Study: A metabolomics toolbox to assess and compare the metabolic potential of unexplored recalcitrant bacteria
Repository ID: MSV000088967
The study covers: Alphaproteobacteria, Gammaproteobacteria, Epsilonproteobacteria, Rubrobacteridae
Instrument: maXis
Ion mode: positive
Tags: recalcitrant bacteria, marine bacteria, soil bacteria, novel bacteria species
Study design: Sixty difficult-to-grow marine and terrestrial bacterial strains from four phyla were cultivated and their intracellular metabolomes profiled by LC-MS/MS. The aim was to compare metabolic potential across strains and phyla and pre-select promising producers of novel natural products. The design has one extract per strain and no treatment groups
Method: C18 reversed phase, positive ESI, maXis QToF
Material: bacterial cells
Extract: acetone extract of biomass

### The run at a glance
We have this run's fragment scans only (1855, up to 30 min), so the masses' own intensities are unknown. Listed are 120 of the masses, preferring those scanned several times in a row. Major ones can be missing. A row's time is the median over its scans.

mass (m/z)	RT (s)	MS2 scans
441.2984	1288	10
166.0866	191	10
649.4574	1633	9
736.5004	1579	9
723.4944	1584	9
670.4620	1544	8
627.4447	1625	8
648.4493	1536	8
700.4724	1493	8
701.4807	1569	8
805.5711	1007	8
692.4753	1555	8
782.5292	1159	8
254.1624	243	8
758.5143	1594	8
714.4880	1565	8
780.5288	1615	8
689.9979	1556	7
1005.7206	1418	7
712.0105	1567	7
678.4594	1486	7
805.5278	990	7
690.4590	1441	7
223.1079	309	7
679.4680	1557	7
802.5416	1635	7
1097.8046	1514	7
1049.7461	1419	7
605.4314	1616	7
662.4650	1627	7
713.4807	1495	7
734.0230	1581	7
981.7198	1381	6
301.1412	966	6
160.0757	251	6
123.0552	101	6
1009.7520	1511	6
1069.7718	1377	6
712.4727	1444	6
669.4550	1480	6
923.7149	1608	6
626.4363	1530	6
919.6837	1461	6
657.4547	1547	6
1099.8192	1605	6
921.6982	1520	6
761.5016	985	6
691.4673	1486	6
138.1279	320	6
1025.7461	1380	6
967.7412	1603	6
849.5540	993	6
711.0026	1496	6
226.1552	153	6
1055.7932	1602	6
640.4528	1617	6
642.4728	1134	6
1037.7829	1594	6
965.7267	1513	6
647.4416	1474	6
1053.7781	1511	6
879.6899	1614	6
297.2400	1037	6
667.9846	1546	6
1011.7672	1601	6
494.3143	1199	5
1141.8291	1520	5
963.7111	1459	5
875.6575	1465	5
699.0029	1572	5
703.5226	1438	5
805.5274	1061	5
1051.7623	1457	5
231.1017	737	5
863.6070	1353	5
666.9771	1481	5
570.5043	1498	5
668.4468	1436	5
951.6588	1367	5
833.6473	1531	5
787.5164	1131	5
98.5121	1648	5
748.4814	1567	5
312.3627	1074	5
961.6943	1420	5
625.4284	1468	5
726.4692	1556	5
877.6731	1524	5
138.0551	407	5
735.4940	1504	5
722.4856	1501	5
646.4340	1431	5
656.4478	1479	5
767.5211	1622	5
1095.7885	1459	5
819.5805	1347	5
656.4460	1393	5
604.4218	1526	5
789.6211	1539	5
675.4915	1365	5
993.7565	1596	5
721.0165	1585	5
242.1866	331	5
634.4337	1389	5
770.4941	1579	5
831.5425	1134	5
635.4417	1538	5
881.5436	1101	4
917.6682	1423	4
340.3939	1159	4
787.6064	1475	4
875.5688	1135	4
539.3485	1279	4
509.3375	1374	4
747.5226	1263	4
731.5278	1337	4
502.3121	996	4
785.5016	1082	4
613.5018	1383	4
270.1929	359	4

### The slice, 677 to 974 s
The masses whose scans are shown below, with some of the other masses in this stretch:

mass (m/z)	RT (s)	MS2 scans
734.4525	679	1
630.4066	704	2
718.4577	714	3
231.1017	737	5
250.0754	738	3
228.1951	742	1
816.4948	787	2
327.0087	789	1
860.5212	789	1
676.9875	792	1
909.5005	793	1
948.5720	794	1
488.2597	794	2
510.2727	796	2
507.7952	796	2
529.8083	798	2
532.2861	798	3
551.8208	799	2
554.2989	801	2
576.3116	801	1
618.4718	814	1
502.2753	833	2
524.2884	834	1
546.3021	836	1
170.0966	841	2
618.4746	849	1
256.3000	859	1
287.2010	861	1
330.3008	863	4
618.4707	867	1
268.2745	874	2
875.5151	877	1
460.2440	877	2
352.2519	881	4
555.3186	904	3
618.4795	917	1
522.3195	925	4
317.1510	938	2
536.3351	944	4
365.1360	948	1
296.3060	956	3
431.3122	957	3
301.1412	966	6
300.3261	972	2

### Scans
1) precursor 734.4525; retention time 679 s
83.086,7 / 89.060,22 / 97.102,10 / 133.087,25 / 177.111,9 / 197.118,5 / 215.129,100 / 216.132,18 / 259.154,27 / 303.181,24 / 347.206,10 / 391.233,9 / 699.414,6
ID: Ion C33H68NO16+, likely [M+NH4]+ of C33H64O16; structure open. Confidence 0.85.
Peak formulas, by exact mass:
391.233 = C19H35O8+
347.206 = C17H31O7+
303.181 = C15H27O6+
259.154 = C13H23O5+
215.129 = C11H19O4+
197.118 = C11H17O3+
177.111 = C8H17O4+
133.087 = C6H13O3+
97.102 = C7H13+
89.060 = C4H9O2+
83.086 = C6H11+

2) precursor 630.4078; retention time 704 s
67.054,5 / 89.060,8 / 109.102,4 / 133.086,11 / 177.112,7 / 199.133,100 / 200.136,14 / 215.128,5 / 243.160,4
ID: Tentative composition C29H60NO13+. Confidence 0.54.
Peak formulas, by exact mass:
243.160 = C13H23O4+
215.128 = C11H19O4+
199.133 = C11H19O3+
177.112 = C8H17O4+
133.086 = C6H13O3+
109.102 = C8H13+
89.060 = C4H9O2+
67.054 = C5H7+

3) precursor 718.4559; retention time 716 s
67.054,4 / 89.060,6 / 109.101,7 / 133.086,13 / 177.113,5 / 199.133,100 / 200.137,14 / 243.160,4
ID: Ion C33H68NO15+, likely [M+NH4]+ of C33H64O15; structure open. Confidence 0.74.
Peak formulas, by exact mass:
243.160 = C13H23O4+
199.133 = C11H19O3+
133.086 = C6H13O3+
109.101 = C8H13+
89.060 = C4H9O2+

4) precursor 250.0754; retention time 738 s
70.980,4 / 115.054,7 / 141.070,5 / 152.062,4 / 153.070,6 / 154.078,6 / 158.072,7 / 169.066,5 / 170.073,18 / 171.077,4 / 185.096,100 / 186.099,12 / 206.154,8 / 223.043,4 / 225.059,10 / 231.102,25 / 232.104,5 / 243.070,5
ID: Reads as calcium adduct ion (CaC11H16NO3+). Confidence 0.57.

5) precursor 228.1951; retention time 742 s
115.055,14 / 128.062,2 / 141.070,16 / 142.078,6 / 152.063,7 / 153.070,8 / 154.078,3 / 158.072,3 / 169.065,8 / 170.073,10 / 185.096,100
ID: Tentative composition C13H26NO2+. Much of the strong signal is not assigned to this ion.

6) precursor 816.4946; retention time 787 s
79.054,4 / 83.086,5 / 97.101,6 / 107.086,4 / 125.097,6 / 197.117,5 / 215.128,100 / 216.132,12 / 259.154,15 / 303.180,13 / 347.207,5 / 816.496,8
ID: Tentative composition C38H74NO17+. Confidence 0.66.
Chance of each structure for C38H70O17 [M+NH4]+:
O=C(O)CCCCCCCC(=O)OCCOCCOCCOCCOCCOCCOCCOCCOCCOCCOC(=O)CCCCCCCC(=O)O (in silico): 20%
none of these: 80%
Peak formulas, by exact mass:
816.496 = C38H74NO17+ precursor
347.207 = C17H31O7+
303.180 = C15H27O6+
259.154 = C13H23O5+
215.128 = C11H19O4+
197.117 = C11H17O3+
125.097 = C8H13O+
107.086 = C8H11+
97.101 = C7H13+
83.086 = C6H11+
79.054 = C6H7+

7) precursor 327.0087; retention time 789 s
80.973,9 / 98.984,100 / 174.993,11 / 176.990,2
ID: Tentative composition C9H19Cl3O4P+. Confidence 0.70. Likely class: Organic phosphoric acids and derivatives.

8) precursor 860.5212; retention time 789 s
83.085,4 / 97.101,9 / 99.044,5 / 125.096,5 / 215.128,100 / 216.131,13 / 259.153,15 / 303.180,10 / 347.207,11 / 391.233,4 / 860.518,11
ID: Ion C40H78NO18+, likely [M+NH4]+ of C40H74O18; structure open. Confidence 0.80.
Chance of each structure for C40H74O18 [M+NH4]+:
O=C(O)CCCCCCCC(=O)OCCOCCOCCOCCOCCOCCOCCOCCOCCOCCOCCOC(=O)CCCCCCCC(=O)O (in silico): 16%
none of these: 84%
Peak formulas, by exact mass:
860.518 = C40H78NO18+ precursor
391.233 = C19H35O8+
347.207 = C17H31O7+
303.180 = C15H27O6+
259.153 = C13H23O5+
215.128 = C11H19O4+
125.096 = C8H13O+
99.044 = C5H7O2+
97.101 = C7H13+
83.085 = C6H11+

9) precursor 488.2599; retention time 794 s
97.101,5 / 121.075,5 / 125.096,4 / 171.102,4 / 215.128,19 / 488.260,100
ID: Low-mass fragments fit 171.102 C9H15O3+, 125.096 C8H13O+, 97.101 C7H13+. Formula candidates: C22H38N3O9+, score 0.08.

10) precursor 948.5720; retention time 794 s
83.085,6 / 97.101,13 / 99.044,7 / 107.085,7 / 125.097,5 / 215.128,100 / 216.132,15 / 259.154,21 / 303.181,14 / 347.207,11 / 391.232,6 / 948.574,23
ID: Low-mass fragments fit 125.097 C8H13O+, 107.085 C8H11+, 99.044 C5H7O2+, 97.101 C7H13+, 83.085 C6H11+.

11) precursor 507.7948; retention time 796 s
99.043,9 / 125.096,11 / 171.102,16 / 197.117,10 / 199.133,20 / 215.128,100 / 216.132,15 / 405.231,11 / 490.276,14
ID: Low-mass fragments fit 171.102 C9H15O3+, 125.096 C8H13O+.

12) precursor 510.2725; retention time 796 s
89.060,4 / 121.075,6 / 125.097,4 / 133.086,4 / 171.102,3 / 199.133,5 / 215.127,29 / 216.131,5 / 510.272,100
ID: Low-mass fragments fit 133.086 C6H13O3+, 125.097 C8H13O+, 89.060 C4H9O2+.

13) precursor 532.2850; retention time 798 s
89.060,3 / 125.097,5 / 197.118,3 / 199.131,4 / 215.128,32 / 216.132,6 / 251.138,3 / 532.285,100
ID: Low-mass fragments fit 125.097 C8H13O+, 89.060 C4H9O2+.

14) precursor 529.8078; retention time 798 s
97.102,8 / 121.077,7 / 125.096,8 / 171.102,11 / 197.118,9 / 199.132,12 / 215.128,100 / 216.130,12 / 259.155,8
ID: Low-mass fragments fit 171.102 C9H15O3+, 125.096 C8H13O+, 121.077 C7H9N2+, 97.102 C7H13+.

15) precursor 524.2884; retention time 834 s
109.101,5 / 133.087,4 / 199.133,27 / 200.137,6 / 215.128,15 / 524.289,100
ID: Low-mass fragments fit 109.101 C8H13+. Formula candidates: C31H39N3NaO3+, score 0.08.

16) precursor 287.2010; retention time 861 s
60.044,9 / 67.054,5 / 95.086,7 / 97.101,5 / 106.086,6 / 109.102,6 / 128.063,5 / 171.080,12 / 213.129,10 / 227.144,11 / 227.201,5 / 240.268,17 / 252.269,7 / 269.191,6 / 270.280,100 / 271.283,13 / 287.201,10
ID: Low-mass fragments fit 95.086 C7H11+, 60.044 C2H6NO+.

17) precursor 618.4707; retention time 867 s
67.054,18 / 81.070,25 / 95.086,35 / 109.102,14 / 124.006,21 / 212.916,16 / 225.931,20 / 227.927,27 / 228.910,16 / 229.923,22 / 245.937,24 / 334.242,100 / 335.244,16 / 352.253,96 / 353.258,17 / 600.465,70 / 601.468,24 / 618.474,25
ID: Low-mass fragments fit 95.086 C7H11+, 81.070 C6H9+, 67.054 C5H7+.

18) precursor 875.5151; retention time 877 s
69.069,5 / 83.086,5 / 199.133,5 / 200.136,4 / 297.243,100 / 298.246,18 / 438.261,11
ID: Tentative composition C40H81N2O14P2+. Confidence 0.85. Likely class: Glycerophospholipids.
Peak formulas, by exact mass:
438.261 = C20H41NO7P+
297.243 = C18H33O3+
199.133 = C11H19O3+
83.086 = C6H11+
69.069 = C5H9+

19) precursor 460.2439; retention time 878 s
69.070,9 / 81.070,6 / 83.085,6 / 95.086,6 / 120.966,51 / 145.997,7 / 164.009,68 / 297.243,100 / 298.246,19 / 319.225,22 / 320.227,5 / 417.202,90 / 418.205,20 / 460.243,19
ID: Lipid LPE 15:1 (C20H40NO7P, [M+Na]+); chains and positions are not fixed. Confidence 0.93.
Peak formulas, by exact mass:
460.243 = C20H40NNaO7P+ precursor
417.202 = C18H35NaO7P+ (loss of C2H5N)
319.225 = C18H32NaO3+
297.243 = C18H33O3+
164.009 = C2H8NNaO4P+
145.997 = C2H6NNaO3P+
95.086 = C7H11+
83.085 = C6H11+
81.070 = C6H9+
69.070 = C5H9+

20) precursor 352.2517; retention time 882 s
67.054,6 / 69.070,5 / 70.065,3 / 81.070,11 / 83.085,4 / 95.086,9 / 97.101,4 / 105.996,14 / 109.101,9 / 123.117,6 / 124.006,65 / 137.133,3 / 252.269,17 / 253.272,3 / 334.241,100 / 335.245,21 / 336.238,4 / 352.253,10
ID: Ion C17H38NO4S+, likely [M+H]+ of C17H37NO4S; structure open. Confidence 0.98. Likely class: Organic sulfonic acids and derivatives.
Peak formulas, by exact mass:
352.253 = C17H38NO4S+ precursor
334.241 = C17H36NO3S+ (loss of H2O)
252.269 = C17H34N+
124.006 = C2H6NO3S+
123.117 = C9H15+
109.101 = C8H13+
105.996 = C2H4NO2S+
97.101 = C7H13+
95.086 = C7H11+
81.070 = C6H9+
69.070 = C5H9+
67.054 = C5H7+

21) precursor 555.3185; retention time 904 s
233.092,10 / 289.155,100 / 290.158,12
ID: Ion formula C24H54NaO8P2+; adduct and structure open. Confidence 0.98. Likely class: Organic phosphoric acids and derivatives.
Peak formulas, by exact mass:
289.155 = C12H27NaO4P+
233.092 = C8H19NaO4P+

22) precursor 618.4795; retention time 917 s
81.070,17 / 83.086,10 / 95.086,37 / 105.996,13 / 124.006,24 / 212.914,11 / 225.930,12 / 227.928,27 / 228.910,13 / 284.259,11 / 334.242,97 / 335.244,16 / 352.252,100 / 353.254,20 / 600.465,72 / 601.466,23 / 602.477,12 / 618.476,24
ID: Tentative composition C34H68NO6S+. Confidence 0.65.
Peak formulas, by exact mass:
618.476 = C34H68NO6S+ precursor
600.465 = C34H66NO5S+ (loss of H2O)
352.252 = C17H38NO4S+
334.242 = C17H36NO3S+
284.259 = C17H34NO2+
124.006 = C2H6NO3S+
105.996 = C2H4NO2S+
95.086 = C7H11+
83.086 = C6H11+
81.070 = C6H9+

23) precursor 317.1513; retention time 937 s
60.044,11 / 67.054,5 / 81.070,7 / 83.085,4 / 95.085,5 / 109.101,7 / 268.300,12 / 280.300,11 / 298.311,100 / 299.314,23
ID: Low-mass fragments fit 109.101 C8H13+, 81.070 C6H9+, 60.044 C2H6NO+.

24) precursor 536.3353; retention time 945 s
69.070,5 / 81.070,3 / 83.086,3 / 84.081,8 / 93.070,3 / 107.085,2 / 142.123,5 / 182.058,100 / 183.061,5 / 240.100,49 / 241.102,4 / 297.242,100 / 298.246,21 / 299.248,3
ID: Tentative composition C26H51NO8P+. Confidence 0.57.
Chance of each structure for C26H50NO8P [M+H]+:
CCCCCC=CCCCCCCCC(=O)OCC(O)COP(=O)(O)OCCNC(=O)CCCCC: 36%
CCCCCC(=O)NCCOP(=O)(O)OCC(COC=CCCCCCCCCC(C)C)OC(C)=O: 3%
none of these: 61%
Peak formulas, by exact mass:
297.242 = C18H33O3+
240.100 = C8H19NO5P+
182.058 = C5H13NO4P+
142.123 = C8H16NO+
84.081 = C5H10N+
69.070 = C5H9+

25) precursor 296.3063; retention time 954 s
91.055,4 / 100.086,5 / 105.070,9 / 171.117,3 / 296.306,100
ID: Ion formula C18H38N3+; adduct and structure open. Confidence 0.91.
Chance of each structure for C18H37N3 [M+H]+:
1-methyl-3-tetradecylimidazolidin-2-imine, CCCCCCCCCCCCCCN1CCN(C)C1=N: 11%
none of these: 89%
Peak formulas, by exact mass:
296.306 = C18H38N3+ precursor
105.070 = C8H9+
100.086 = C4H10N3+
91.055 = C7H7+

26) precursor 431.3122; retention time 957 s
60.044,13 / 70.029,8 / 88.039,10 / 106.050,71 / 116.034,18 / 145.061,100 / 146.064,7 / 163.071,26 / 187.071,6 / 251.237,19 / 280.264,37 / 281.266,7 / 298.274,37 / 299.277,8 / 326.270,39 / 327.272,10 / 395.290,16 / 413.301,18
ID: Ion C22H43N2O6+, likely [M+H]+ of C22H42N2O6; structure open. Confidence 0.97.
Peak formulas, by exact mass:
413.301 = C22H41N2O5+ (loss of H2O)
395.290 = C22H39N2O4+ (loss of 2 H2O)
326.270 = C19H36NO3+
298.274 = C18H36NO2+
280.264 = C18H34NO+
251.237 = C17H31O+
187.071 = C7H11N2O4+
163.071 = C5H11N2O4+
145.061 = C5H9N2O3+
116.034 = C4H6NO3+
106.050 = C3H8NO3+
88.039 = C3H6NO2+
70.029 = C3H4NO+
60.044 = C2H6NO+

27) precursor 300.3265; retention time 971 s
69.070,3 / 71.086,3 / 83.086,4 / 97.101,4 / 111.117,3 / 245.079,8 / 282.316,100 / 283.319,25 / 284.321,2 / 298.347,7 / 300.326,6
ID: Ion C19H42NO+, likely [M+H]+ of C19H41NO; structure open. Confidence 0.98.
Chance of each structure for C19H41NO [M+H]+:
1-aminononadecan-2-ol, CCCCCCCCCCCCCCCCCC(O)CN: 12%
none of these: 88%
Peak formulas, by exact mass:
300.326 = C19H42NO+ precursor
282.316 = C19H40N+ (loss of H2O)

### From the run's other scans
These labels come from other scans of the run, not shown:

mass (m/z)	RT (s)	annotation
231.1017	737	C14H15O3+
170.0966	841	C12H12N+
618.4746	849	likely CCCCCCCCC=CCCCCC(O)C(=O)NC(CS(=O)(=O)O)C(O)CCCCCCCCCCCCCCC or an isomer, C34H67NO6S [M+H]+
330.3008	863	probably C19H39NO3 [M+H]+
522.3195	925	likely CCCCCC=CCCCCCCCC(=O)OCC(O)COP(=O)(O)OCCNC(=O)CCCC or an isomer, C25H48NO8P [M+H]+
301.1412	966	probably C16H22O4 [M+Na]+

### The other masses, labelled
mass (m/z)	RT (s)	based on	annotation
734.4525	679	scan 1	probably C33H64O16 [M+NH4]+
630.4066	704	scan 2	tentatively C29H60NO13+
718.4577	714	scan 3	probably C33H64O15 [M+NH4]+
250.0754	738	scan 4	probably a calcium adduct ion
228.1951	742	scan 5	tentatively C13H26NO2+ (the spectrum may be mixed)
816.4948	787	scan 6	tentatively C38H74NO17+
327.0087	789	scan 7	tentatively C9H19Cl3O4P+
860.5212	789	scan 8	probably C40H74O18 [M+NH4]+
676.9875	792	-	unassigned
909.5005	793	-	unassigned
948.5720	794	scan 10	unassigned
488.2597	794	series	likely an ethoxylated polymer, one of a series with steps of C2H4O
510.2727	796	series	likely an ethoxylated polymer, one of a series with steps of C2H4O
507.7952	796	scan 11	unassigned
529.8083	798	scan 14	unassigned
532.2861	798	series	likely an ethoxylated polymer, one of a series with steps of C2H4O
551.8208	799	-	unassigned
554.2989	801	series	likely an ethoxylated polymer, one of a series with steps of C2H4O
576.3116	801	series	likely an ethoxylated polymer, one of a series with steps of C2H4O
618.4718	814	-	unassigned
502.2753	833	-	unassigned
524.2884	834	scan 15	unassigned
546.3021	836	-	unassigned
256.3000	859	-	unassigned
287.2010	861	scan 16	unassigned
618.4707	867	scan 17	unassigned
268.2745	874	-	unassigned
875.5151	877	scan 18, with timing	probably [2M+H]+ of the molecule that gives 460.2440 (LPE 15:1)
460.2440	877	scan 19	LPE 15:1, C20H40NO7P [M+Na]+
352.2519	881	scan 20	probably C17H37NO4S [M+H]+
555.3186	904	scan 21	C24H54NaO8P2+
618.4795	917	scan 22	tentatively C34H68NO6S+
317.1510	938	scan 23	unassigned
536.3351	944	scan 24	tentatively C26H51NO8P+
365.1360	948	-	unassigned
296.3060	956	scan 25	C18H38N3+
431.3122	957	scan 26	probably C22H42N2O6 [M+H]+
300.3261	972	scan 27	probably C19H41NO [M+H]+

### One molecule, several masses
- At 877 s, 2 masses probably come from one molecule, LPE 15:1 (C20H40NO7P): 460.2440 [M+Na]+ and 875.5151 [2M+H]+.